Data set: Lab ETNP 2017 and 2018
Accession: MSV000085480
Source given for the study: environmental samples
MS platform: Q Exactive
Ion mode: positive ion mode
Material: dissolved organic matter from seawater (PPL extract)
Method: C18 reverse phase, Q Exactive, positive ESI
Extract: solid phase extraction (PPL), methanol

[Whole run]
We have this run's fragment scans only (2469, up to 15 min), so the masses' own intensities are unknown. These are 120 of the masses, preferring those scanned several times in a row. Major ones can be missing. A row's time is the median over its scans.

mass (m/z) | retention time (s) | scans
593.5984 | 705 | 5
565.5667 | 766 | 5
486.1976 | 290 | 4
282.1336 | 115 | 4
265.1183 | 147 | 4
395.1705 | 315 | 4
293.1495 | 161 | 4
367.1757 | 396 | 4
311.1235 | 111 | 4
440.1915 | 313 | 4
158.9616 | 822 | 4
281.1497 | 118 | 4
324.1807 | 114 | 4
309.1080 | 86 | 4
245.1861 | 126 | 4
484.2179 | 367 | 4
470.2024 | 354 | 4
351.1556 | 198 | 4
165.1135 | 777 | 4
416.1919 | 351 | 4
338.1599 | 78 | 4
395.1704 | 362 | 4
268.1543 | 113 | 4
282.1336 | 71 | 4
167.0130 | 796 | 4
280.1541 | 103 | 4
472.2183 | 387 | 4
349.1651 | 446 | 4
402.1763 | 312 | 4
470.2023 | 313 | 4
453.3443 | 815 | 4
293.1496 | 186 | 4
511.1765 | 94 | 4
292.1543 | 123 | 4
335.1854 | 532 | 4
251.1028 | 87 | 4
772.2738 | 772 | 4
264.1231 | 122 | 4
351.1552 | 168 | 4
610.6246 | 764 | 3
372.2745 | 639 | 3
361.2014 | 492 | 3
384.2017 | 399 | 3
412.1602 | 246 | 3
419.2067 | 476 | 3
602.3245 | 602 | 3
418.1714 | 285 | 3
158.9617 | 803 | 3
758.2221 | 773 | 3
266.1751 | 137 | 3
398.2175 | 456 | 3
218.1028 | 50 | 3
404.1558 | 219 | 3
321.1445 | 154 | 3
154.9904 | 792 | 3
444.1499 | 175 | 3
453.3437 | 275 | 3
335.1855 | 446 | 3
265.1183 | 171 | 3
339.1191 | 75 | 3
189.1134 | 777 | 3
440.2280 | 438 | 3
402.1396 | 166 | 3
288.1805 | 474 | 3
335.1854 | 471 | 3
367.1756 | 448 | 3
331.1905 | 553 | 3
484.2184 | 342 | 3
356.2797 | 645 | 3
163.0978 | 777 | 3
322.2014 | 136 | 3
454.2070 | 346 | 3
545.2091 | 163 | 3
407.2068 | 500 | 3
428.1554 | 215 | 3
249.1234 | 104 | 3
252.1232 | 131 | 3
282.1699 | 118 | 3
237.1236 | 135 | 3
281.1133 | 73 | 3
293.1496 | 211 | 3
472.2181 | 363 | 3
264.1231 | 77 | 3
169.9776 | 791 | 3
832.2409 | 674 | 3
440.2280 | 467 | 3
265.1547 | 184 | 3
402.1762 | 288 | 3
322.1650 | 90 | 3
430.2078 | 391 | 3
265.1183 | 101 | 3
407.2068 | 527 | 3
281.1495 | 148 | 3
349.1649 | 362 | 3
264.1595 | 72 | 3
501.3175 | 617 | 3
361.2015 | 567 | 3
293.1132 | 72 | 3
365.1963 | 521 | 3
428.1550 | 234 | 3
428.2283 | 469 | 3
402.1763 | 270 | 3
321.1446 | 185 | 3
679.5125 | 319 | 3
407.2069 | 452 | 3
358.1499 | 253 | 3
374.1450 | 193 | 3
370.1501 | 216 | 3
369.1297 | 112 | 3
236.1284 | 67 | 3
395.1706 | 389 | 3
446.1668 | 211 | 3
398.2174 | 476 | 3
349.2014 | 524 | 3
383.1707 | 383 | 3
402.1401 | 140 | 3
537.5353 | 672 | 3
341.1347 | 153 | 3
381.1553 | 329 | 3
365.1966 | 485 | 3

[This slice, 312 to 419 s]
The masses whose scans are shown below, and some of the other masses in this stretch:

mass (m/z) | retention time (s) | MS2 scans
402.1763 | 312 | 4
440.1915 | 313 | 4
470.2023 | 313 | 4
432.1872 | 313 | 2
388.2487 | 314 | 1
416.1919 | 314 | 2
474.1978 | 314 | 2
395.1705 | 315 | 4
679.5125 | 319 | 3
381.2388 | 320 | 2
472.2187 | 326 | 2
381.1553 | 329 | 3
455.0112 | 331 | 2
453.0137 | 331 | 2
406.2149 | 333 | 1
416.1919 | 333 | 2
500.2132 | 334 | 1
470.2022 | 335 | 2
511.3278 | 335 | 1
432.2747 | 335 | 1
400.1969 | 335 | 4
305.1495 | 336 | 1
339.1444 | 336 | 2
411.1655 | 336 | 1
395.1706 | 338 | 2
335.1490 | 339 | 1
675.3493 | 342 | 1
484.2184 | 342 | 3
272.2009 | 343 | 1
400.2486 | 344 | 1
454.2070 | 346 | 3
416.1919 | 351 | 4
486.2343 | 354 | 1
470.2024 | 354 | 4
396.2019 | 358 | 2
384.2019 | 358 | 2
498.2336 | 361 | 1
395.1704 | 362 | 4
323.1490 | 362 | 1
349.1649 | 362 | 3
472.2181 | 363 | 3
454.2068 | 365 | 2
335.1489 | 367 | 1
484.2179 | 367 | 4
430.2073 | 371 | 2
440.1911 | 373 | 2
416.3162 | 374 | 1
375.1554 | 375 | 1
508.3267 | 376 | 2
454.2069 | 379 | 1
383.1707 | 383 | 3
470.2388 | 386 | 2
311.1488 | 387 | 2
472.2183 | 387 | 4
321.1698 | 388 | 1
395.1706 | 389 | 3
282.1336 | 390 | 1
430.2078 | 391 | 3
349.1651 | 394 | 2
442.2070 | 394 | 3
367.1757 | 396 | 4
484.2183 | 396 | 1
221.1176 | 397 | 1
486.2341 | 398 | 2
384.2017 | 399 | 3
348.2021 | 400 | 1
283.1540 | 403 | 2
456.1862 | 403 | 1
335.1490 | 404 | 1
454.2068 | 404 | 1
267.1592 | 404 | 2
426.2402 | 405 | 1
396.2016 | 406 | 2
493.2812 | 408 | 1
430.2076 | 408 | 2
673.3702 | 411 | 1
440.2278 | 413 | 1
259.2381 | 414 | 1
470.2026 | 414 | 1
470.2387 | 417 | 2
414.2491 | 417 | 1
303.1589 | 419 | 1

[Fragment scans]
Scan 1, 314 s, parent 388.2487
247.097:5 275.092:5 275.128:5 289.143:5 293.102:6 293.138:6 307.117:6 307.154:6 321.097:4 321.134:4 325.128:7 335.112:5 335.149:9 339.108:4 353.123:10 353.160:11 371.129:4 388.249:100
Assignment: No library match. Formula: undetermined.

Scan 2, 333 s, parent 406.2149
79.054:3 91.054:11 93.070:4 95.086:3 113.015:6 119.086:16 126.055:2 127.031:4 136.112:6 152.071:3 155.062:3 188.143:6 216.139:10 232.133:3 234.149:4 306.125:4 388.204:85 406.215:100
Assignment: Likely formula C23H32ClNO3 ([M+H]+, ion C23H33ClNO3+). (p = 0.91).
Fragment ions: 406.215 C23H33ClNO3+ precursor | 388.204 C23H31ClNO2+ (loss of H2O) | 306.125 C17H21ClNO2+ | 234.149 C14H20NO2+ | 216.139 C14H18NO+ | 188.143 C13H18N+ | 136.112 C9H14N+ | 127.031 C7H8Cl+ | 119.086 C9H11+ | 113.015 C6H6Cl+ | 93.070 C7H9+ | 91.054 C7H7+
Structure candidates for C23H32ClNO3 [M+H]+, most likely first: halichlorine, CC1C=CC(O)C=C(Cl)CCOC(=O)C2=CCC3CCCC4(CCCC14)N3C2, p=19% | something else, p=81%

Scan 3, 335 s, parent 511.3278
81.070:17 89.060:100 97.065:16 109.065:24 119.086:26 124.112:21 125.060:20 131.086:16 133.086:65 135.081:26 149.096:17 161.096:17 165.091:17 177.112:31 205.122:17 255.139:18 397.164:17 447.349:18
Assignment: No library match. Formula: undetermined. Low-mass fragments fit 149.096 C10H13O+, 135.081 C9H11O+, 133.086 C6H13O3+, 131.086 C10H11+, 125.060 C7H9O2+, 124.112 C8H14N+, 119.086 C9H11+, 109.065 C7H9O+, 97.065 C6H9O+, 89.060 C4H9O2+, 81.070 C6H9+.

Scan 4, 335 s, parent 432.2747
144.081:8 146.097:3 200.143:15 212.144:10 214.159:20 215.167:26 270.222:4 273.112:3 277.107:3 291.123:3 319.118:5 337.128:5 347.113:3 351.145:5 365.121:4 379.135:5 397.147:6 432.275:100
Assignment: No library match. Candidate ion formulas, none certain: C25H38NO5+ 0.34. Mass differences fit C6H10O5 to 270.222. Low-mass fragments fit 146.097 C10H12N+, 144.081 C10H10N+.

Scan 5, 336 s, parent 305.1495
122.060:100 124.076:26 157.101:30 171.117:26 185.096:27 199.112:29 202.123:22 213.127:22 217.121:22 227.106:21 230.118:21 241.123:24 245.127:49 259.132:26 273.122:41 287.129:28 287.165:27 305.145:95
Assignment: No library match. Formula: undetermined. Mass differences fit CH4O to 273.122, C2H4O2 to 245.127, C2H5NO2 to 230.118. Low-mass fragments fit 171.117 C13H15+, 157.101 C12H13+, 124.076 C7H10NO+, 122.060 C7H8NO+.

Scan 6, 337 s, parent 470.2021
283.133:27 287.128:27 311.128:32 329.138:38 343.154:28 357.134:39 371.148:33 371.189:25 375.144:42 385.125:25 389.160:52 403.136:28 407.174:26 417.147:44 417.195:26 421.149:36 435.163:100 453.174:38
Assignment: Likely formula C22H28O10 ([M+NH4]+, ion C22H32NO10+). (p = 0.94).
Fragment ions: 453.174 C22H29O10+ (loss of NH3) | 421.149 C21H25O9+ | 389.160 C21H25O7+ | 375.144 C20H23O7+ | 371.148 C21H23O6+ | 357.134 C20H21O6+ | 343.154 C20H23O5+ | 329.138 C19H21O5+ | 311.128 C19H19O4+ | 287.128 C17H19O4+

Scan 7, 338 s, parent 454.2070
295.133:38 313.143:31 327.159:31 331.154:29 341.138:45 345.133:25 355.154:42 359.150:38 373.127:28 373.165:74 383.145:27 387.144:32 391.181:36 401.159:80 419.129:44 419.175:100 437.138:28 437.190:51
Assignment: Likely formula C22H28O9 ([M+NH4]+, ion C22H32NO9+). (p = 0.95). Likely class: Prenol lipids.
Fragment ions: 401.159 C22H25O7+ (loss of 2 H2O + NH3) | 387.144 C21H23O7+ | 373.165 C21H25O6+ | 373.127 C20H21O7+ | 359.150 C20H23O6+ | 355.154 C21H23O5+ | 345.133 C19H21O6+ | 341.138 C20H21O5+ | 331.154 C19H23O5+ | 327.159 C20H23O4+ | 313.143 C19H21O4+ | 295.133 C19H19O3+

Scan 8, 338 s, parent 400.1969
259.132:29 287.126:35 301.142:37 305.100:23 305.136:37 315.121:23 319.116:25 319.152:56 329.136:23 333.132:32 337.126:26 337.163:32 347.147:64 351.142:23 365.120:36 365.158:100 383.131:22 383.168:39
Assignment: The ion is C19H30NO8+. This scan alone may not settle the call.

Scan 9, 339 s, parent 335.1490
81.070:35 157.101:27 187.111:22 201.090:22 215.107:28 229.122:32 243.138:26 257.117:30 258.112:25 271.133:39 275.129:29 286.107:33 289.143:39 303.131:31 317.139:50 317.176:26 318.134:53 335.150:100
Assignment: The ion is C18H23O6+. (p = 0.99).
Fragment ions: 335.150 C18H23O6+ precursor | 317.139 C18H21O5+ (loss of H2O) | 289.143 C17H21O4+ (loss of CH2O2) | 271.133 C17H19O3+ (loss of CH2O2 + H2O) | 257.117 C16H17O3+ (loss of C2H6O3) | 243.138 C16H19O2+ (loss of C2H4O4) | 229.122 C15H17O2+ | 215.107 C14H15O2+ | 201.090 C13H13O2+ | 187.111 C13H15O+ | 157.101 C12H13+ | 81.070 C6H9+

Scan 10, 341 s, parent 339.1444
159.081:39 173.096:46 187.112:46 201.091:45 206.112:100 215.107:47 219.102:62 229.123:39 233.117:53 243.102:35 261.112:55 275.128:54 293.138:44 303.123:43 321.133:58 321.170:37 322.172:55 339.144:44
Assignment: Likely formula C17H22O7 ([M+H]+, ion C17H23O7+). (p = 0.87).
Fragment ions: 339.144 C17H23O7+ precursor | 321.133 C17H21O6+ (loss of H2O) | 303.123 C17H19O5+ (loss of 2 H2O) | 293.138 C16H21O5+ (loss of CH2O2) | 275.128 C16H19O4+ (loss of CH2O2 + H2O) | 261.112 C15H17O4+ (loss of C2H6O3) | 243.102 C15H15O3+ | 233.117 C14H17O3+ | 229.123 C15H17O2+ | 219.102 C13H15O3+ | 215.107 C14H15O2+ | 201.091 C13H13O2+ | 187.112 C13H15O+ | 173.096 C12H13O+ | 159.081 C11H11O+

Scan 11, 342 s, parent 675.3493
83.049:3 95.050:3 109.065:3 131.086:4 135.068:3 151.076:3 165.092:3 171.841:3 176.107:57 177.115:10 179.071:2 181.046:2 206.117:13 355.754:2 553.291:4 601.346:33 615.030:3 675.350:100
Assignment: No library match. Formula: undetermined. Low-mass fragments fit 151.076 C9H11O2+, 131.086 C10H11+, 109.065 C7H9O+, 95.050 C6H7O+.

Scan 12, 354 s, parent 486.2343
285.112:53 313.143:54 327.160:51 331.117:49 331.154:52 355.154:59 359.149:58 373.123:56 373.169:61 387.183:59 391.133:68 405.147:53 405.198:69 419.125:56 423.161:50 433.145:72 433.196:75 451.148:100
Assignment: Tentative composition C23H36NO10+.

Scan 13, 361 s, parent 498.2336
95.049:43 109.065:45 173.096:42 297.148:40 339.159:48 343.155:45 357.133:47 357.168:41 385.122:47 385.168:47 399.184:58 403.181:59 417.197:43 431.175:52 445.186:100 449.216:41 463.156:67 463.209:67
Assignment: Likely formula C24H32O10 ([M+NH4]+, ion C24H36NO10+). (p = 0.92).
Fragment ions: 445.186 C24H29O8+ (loss of 2 H2O + NH3) | 339.159 C21H23O4+ | 173.096 C12H13O+ | 109.065 C7H9O+ | 95.049 C6H7O+

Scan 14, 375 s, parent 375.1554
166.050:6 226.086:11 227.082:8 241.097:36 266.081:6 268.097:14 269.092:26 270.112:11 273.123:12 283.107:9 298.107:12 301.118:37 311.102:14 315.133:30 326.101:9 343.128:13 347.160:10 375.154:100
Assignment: Likely formula C19H22N2O6 ([M+H]+, ion C19H23N2O6+). (p = 0.92).
Fragment ions: 375.154 C19H23N2O6+ precursor | 347.160 C18H23N2O5+ (loss of CO) | 343.128 C18H19N2O5+ (loss of CH4O) | 326.101 C18H16NO5+ | 315.133 C17H19N2O4+ (loss of C2H4O2) | 311.102 C17H15N2O4+ | 301.118 C16H17N2O4+ (loss of C3H6O2) | 298.107 C17H16NO4+ (loss of C2H7NO2) | 283.107 C16H15N2O3+ (loss of C3H8O3) | 273.123 C15H17N2O3+ | 270.112 C16H16NO3+ | 269.092 C15H13N2O3+ | 268.097 C16H14NO3+ | 266.081 C16H12NO3+ | 241.097 C14H13N2O2+ | 227.082 C13H11N2O2+ | 226.086 C14H12NO2+ | 166.050 C8H8NO3+

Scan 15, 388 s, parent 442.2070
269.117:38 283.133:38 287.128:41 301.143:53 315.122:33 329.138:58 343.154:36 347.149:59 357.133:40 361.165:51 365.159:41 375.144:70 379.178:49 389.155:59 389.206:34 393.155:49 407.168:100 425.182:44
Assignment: The ion is C21H32NO9+. (p = 1.00).
Fragment ions: 425.182 C21H29O9+ (loss of NH3) | 393.155 C20H25O8+ | 389.206 C18H31NO8+• | 375.144 C20H23O7+ | 365.159 C19H25O7+ (loss of C2H7NO2) | 361.165 C20H25O6+ | 357.133 C20H21O6+ | 347.149 C19H23O6+ | 343.154 C20H23O5+ | 329.138 C19H21O5+ | 315.122 C18H19O5+ | 301.143 C18H21O4+ | 283.133 C18H19O3+

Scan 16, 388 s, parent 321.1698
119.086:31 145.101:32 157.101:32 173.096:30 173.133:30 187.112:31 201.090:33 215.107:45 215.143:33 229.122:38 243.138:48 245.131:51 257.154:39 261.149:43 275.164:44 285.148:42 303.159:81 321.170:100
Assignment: Likely formula C18H24O5 ([M+H]+, ion C18H25O5+). (p = 0.71).
Fragment ions: 321.170 C18H25O5+ precursor | 303.159 C18H23O4+ (loss of H2O) | 285.148 C18H21O3+ (loss of 2 H2O) | 275.164 C17H23O3+ (loss of CH2O2) | 261.149 C16H21O3+ (loss of C2H4O2) | 257.154 C17H21O2+ (loss of CH2O2 + H2O) | 243.138 C16H19O2+ (loss of C2H6O3) | 229.122 C15H17O2+ (loss of C3H8O3) | 215.143 C15H19O+ | 215.107 C14H15O2+ | 201.090 C13H13O2+ | 187.112 C13H15O+ | 173.133 C13H17+ | 173.096 C12H13O+ | 157.101 C12H13+ | 145.101 C11H13+ | 119.086 C9H11+

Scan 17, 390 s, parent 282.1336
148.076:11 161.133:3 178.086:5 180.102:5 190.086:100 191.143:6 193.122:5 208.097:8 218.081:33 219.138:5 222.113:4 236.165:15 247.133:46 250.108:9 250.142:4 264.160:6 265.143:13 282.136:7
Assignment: Likely formula C14H19NO5 ([M+H]+, ion C14H20NO5+). (p = 0.89).
Fragment ions: 282.136 C14H20NO5+ precursor | 250.108 C13H16NO4+ (loss of CH4O) | 218.081 C12H12NO3+ | 208.097 C11H14NO3+ (loss of C3H6O2) | 193.122 C12H17O2+ (loss of C2H3NO3) | 191.143 C13H19O+ (loss of CHNO4) | 190.086 C11H12NO2+ (loss of C3H8O3) | 180.102 C10H14NO2+ | 178.086 C10H12NO2+ | 148.076 C9H10NO+

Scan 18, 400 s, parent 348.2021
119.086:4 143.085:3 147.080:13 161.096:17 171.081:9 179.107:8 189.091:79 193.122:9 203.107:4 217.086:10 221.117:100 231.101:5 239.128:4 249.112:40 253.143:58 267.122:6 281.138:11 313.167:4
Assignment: Likely formula C16H26O7 ([M+NH4]+, ion C16H30NO7+). (p = 0.98).
Fragment ions: 281.138 C15H21O5+ | 267.122 C14H19O5+ | 253.143 C14H21O4+ | 249.112 C14H17O4+ | 231.101 C14H15O3+ | 221.117 C13H17O3+ | 217.086 C13H13O3+ | 189.091 C12H13O2+ | 179.107 C11H15O2+ | 171.081 C12H11O+ | 161.096 C11H13O+ | 147.080 C10H11O+

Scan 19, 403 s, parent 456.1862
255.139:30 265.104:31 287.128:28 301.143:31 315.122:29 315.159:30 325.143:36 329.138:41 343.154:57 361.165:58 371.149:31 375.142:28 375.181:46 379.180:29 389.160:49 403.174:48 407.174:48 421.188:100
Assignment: Tentative composition C21H30NO10+. (p = 0.54).
Fragment ions: 361.165 C20H25O6+ (loss of CH5NO4) | 343.154 C20H23O5+ | 329.138 C19H21O5+ | 325.143 C20H21O4+ | 315.159 C19H23O4+ | 315.122 C18H19O5+ | 301.143 C18H21O4+ | 287.128 C17H19O4+ | 255.139 C17H19O2+

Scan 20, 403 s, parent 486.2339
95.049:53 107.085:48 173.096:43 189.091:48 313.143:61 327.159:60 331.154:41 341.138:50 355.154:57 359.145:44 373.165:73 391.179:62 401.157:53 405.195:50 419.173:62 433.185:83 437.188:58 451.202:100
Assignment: Likely formula C23H32O10 ([M+NH4]+, ion C23H36NO10+). (p = 0.92).
Fragment ions: 433.185 C23H29O8+ (loss of 2 H2O + NH3) | 373.165 C21H25O6+ | 355.154 C21H23O5+ | 341.138 C20H21O5+ | 327.159 C20H23O4+ | 189.091 C12H13O2+ | 173.096 C12H13O+ | 107.085 C8H11+ | 95.049 C6H7O+

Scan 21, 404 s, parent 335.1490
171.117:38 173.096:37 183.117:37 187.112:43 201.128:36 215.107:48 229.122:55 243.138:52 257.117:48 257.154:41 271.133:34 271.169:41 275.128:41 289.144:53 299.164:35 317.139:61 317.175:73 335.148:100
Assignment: Likely formula C18H22O6 ([M+H]+, ion C18H23O6+). (p = 0.73).
Fragment ions: 335.148 C18H23O6+ precursor | 317.139 C18H21O5+ (loss of H2O) | 289.144 C17H21O4+ (loss of CH2O2) | 275.128 C16H19O4+ (loss of C2H4O2) | 271.133 C17H19O3+ (loss of CH2O2 + H2O) | 257.154 C17H21O2+ (loss of CH2O4) | 257.117 C16H17O3+ (loss of C2H6O3) | 243.138 C16H19O2+ (loss of C2H4O4) | 229.122 C15H17O2+ | 215.107 C14H15O2+ | 201.128 C14H17O+ | 187.112 C13H15O+ | 183.117 C14H15+ | 173.096 C12H13O+ | 171.117 C13H15+

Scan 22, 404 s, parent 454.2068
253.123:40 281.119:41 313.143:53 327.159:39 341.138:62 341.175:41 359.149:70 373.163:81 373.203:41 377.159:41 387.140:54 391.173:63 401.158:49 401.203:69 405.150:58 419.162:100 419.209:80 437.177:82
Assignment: The ion is C22H32NO9+. This scan alone may not settle the call. (p = 0.98).
Fragment ions: 401.203 C19H31NO8+• | 377.159 C20H25O7+ (loss of C2H7NO2) | 373.163 C21H25O6+ | 359.149 C20H23O6+ | 341.175 C21H25O4+ | 341.138 C20H21O5+ | 327.159 C20H23O4+ | 313.143 C19H21O4+

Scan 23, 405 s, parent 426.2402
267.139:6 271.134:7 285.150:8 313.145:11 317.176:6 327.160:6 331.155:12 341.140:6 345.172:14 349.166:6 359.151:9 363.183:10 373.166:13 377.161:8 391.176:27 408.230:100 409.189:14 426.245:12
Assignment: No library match. Candidate ion formulas, none certain: C22H37NO5P+ 0.80. If right, neutral C22H36NO5P, [M+H]+. Mass differences fit H2O to 408.230.

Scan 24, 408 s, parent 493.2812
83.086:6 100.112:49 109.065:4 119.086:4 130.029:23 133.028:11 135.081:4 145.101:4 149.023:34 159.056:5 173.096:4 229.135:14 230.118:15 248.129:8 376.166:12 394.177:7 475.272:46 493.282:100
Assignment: Likely formula C28H36N4O4 ([M+H]+, ion C28H37N4O4+). (p = 0.92). Likely class: Benzene and substituted derivatives.
Fragment ions: 493.282 C28H37N4O4+ precursor | 475.272 C28H35N4O3+ (loss of H2O) | 394.177 C22H24N3O4+ (loss of C6H13N) | 376.166 C22H22N3O3+ | 248.129 C14H18NO3+ | 230.118 C14H16NO2+ | 173.096 C12H13O+ | 159.056 C9H7N2O+ | 149.023 C8H5O3+ | 145.101 C11H13+ | 135.081 C9H11O+ | 133.028 C8H5O2+ | 119.086 C9H11+ | 109.065 C7H9O+ | 100.112 C6H14N+ | 83.086 C6H11+
Structure candidates for C28H36N4O4 [M+H]+, most likely first: O=C1NCCCCCCNC(=O)c2cccc(c2)C(=O)NCCCCCCNC(=O)c2cccc1c2, p=30% | O=C1NCCCCCCNC(=O)c2ccc(cc2)C(=O)NCCCCCCNC(=O)c2ccc1cc2, p=6% | something else, p=64%

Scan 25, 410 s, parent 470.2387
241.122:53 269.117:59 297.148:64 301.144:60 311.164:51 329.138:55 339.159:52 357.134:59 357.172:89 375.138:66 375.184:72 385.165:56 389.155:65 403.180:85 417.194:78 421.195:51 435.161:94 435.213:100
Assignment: The ion is C23H36NO9+. This scan alone may not settle the call.

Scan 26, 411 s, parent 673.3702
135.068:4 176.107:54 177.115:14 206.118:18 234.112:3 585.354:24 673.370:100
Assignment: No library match. Candidate ion formulas, none certain: C36H53N2O10+ 0.21.

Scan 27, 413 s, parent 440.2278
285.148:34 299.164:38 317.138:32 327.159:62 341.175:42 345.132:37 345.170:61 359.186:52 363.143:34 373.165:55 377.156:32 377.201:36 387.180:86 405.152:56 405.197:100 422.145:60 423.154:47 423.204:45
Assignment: Likely formula C22H30O8 ([M+NH4]+, ion C22H34NO8+). (p = 0.91).
Fragment ions: 387.180 C22H27O6+ (loss of 2 H2O + NH3) | 373.165 C21H25O6+ | 363.143 C19H23O7+ | 359.186 C21H27O5+ | 345.170 C20H25O5+ | 345.132 C19H21O6+ | 341.175 C21H25O4+ | 327.159 C20H23O4+ | 299.164 C19H23O3+

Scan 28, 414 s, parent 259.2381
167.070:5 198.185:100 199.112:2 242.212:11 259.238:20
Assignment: Likely formula C14H30N2O2 ([M+H]+, ion C14H31N2O2+). (p = 0.98).
Fragment ions: 259.238 C14H31N2O2+ precursor | 242.212 C14H28NO2+ (loss of NH3) | 198.185 C12H24NO+ (loss of C2H7NO)
Structure candidates for C14H30N2O2 [M+H]+, most likely first: N-[2-(2-hydroxyethylamino)ethyl]decanamide, CCCCCCCCCC(=O)NCCNCCO, p=15% | something else, p=85%

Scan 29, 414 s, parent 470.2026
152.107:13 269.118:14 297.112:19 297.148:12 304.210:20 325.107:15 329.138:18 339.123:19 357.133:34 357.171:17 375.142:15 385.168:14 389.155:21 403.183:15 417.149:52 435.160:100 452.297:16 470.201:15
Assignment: Likely formula C22H28O10 ([M+NH4]+, ion C22H32NO10+).

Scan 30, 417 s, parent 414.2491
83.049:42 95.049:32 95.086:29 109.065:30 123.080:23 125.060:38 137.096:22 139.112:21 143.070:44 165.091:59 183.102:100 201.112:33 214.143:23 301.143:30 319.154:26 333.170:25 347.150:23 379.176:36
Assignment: Likely formula C21H35NO7 ([M+H]+, ion C21H36NO7+). (p = 0.87).
Fragment ions: 333.170 C19H25O5+ | 319.154 C18H23O5+ | 301.143 C18H21O4+ | 214.143 C11H20NO3+ | 201.112 C10H17O4+ | 183.102 C10H15O3+ | 165.091 C10H13O2+ | 143.070 C7H11O3+ | 139.112 C9H15O+ | 137.096 C9H13O+ | 125.060 C7H9O2+ | 123.080 C8H11O+ | 109.065 C7H9O+ | 95.086 C7H11+ | 95.049 C6H7O+ | 83.049 C5H7O+

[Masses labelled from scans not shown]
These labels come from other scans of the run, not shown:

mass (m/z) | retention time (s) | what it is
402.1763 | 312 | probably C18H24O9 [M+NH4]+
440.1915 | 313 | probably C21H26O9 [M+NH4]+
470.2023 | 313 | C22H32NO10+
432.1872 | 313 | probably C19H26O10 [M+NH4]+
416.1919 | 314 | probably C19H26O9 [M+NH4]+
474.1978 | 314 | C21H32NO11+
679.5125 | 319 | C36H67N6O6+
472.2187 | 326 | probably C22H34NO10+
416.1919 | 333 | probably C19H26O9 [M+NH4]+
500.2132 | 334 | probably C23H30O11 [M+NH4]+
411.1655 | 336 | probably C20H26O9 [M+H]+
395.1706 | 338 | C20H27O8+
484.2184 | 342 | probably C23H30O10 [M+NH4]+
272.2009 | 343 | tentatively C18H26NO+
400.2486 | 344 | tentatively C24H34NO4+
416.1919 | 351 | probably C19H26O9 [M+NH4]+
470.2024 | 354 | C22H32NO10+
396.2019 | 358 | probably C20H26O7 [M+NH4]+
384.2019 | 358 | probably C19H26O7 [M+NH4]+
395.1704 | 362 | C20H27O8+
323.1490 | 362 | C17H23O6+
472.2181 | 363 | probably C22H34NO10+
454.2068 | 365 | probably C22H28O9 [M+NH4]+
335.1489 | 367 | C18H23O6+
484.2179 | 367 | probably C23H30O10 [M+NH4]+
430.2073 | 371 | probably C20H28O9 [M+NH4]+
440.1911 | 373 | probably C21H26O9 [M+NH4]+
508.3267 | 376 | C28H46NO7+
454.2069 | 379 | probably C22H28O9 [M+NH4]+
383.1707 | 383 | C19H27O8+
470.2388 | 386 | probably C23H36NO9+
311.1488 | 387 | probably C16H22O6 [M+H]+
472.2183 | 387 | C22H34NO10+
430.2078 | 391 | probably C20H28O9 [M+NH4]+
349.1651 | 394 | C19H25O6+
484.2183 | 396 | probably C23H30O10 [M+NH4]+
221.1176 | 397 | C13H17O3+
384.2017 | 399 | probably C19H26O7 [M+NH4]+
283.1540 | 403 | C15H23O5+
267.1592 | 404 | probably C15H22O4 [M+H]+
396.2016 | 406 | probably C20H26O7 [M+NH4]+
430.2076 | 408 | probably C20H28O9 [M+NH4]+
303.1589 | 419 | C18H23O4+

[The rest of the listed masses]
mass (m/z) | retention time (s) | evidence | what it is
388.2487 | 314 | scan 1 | unlabelled
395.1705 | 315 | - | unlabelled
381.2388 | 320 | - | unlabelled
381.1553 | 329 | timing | probably [M+H-H2O]+ of the molecule that gives 416.1919 (C19H26O9)
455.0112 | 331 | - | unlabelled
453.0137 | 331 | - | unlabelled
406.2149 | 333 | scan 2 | probably C23H32ClNO3 [M+H]+
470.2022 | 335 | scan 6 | probably C22H28O10 [M+NH4]+
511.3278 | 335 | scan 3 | unlabelled
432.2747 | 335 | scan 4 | unlabelled
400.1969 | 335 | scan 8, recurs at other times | probably C19H30NO8+ (perhaps background, or a peak's tail)
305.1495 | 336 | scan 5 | unlabelled
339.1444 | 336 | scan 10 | probably C17H22O7 [M+H]+
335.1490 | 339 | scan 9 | C18H23O6+
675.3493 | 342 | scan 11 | unlabelled
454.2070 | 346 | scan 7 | probably C22H28O9 [M+NH4]+
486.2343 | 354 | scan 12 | tentatively C23H36NO10+
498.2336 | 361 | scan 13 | probably C24H32O10 [M+NH4]+
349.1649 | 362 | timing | probably [M+H-H2O]+ of the molecule that gives 384.2019 (C19H26O7)
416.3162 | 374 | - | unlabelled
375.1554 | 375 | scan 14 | probably C19H22N2O6 [M+H]+
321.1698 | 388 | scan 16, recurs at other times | probably C18H24O5 [M+H]+ (perhaps background, or a peak's tail)
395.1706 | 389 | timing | probably [M+H-H2O]+ of the molecule that gives 430.2078 (C20H28O9)
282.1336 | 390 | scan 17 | probably C14H19NO5 [M+H]+
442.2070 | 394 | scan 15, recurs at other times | C21H32NO9+ (perhaps background, or a peak's tail)
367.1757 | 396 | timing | probably [M+H]+ of the molecule that gives 384.2017 (C19H26O7)
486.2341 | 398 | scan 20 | probably C23H32O10 [M+NH4]+
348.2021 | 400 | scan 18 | probably C16H26O7 [M+NH4]+
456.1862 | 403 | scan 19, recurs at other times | tentatively C21H30NO10+ (perhaps background, or a peak's tail)
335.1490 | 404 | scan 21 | probably C18H22O6 [M+H]+
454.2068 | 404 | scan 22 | probably C22H32NO9+
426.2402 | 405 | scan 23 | unlabelled
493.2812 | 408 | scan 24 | probably C28H36N4O4 [M+H]+
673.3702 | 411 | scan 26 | unlabelled
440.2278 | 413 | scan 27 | probably C22H30O8 [M+NH4]+
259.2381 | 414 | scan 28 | probably C14H30N2O2 [M+H]+
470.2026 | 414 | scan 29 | probably C22H28O10 [M+NH4]+
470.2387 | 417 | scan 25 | probably C23H36NO9+
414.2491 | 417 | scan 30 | probably C21H35NO7 [M+H]+

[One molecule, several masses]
- At 333 s, 2 masses probably come from one molecule, C19H26O9: 416.1919 [M+NH4]+ and 381.1553 [M+H-H2O]+.
- At 358 s, 2 masses probably come from one molecule, C19H26O7: 384.2019 [M+NH4]+ and 349.1649 [M+H-H2O]+.
- At 391 s, 2 masses probably come from one molecule, C20H28O9: 430.2078 [M+NH4]+ and 395.1706 [M+H-H2O]+.
- At 399 s, 2 masses probably come from one molecule, C19H26O7: 384.2017 [M+NH4]+ and 367.1757 [M+H]+.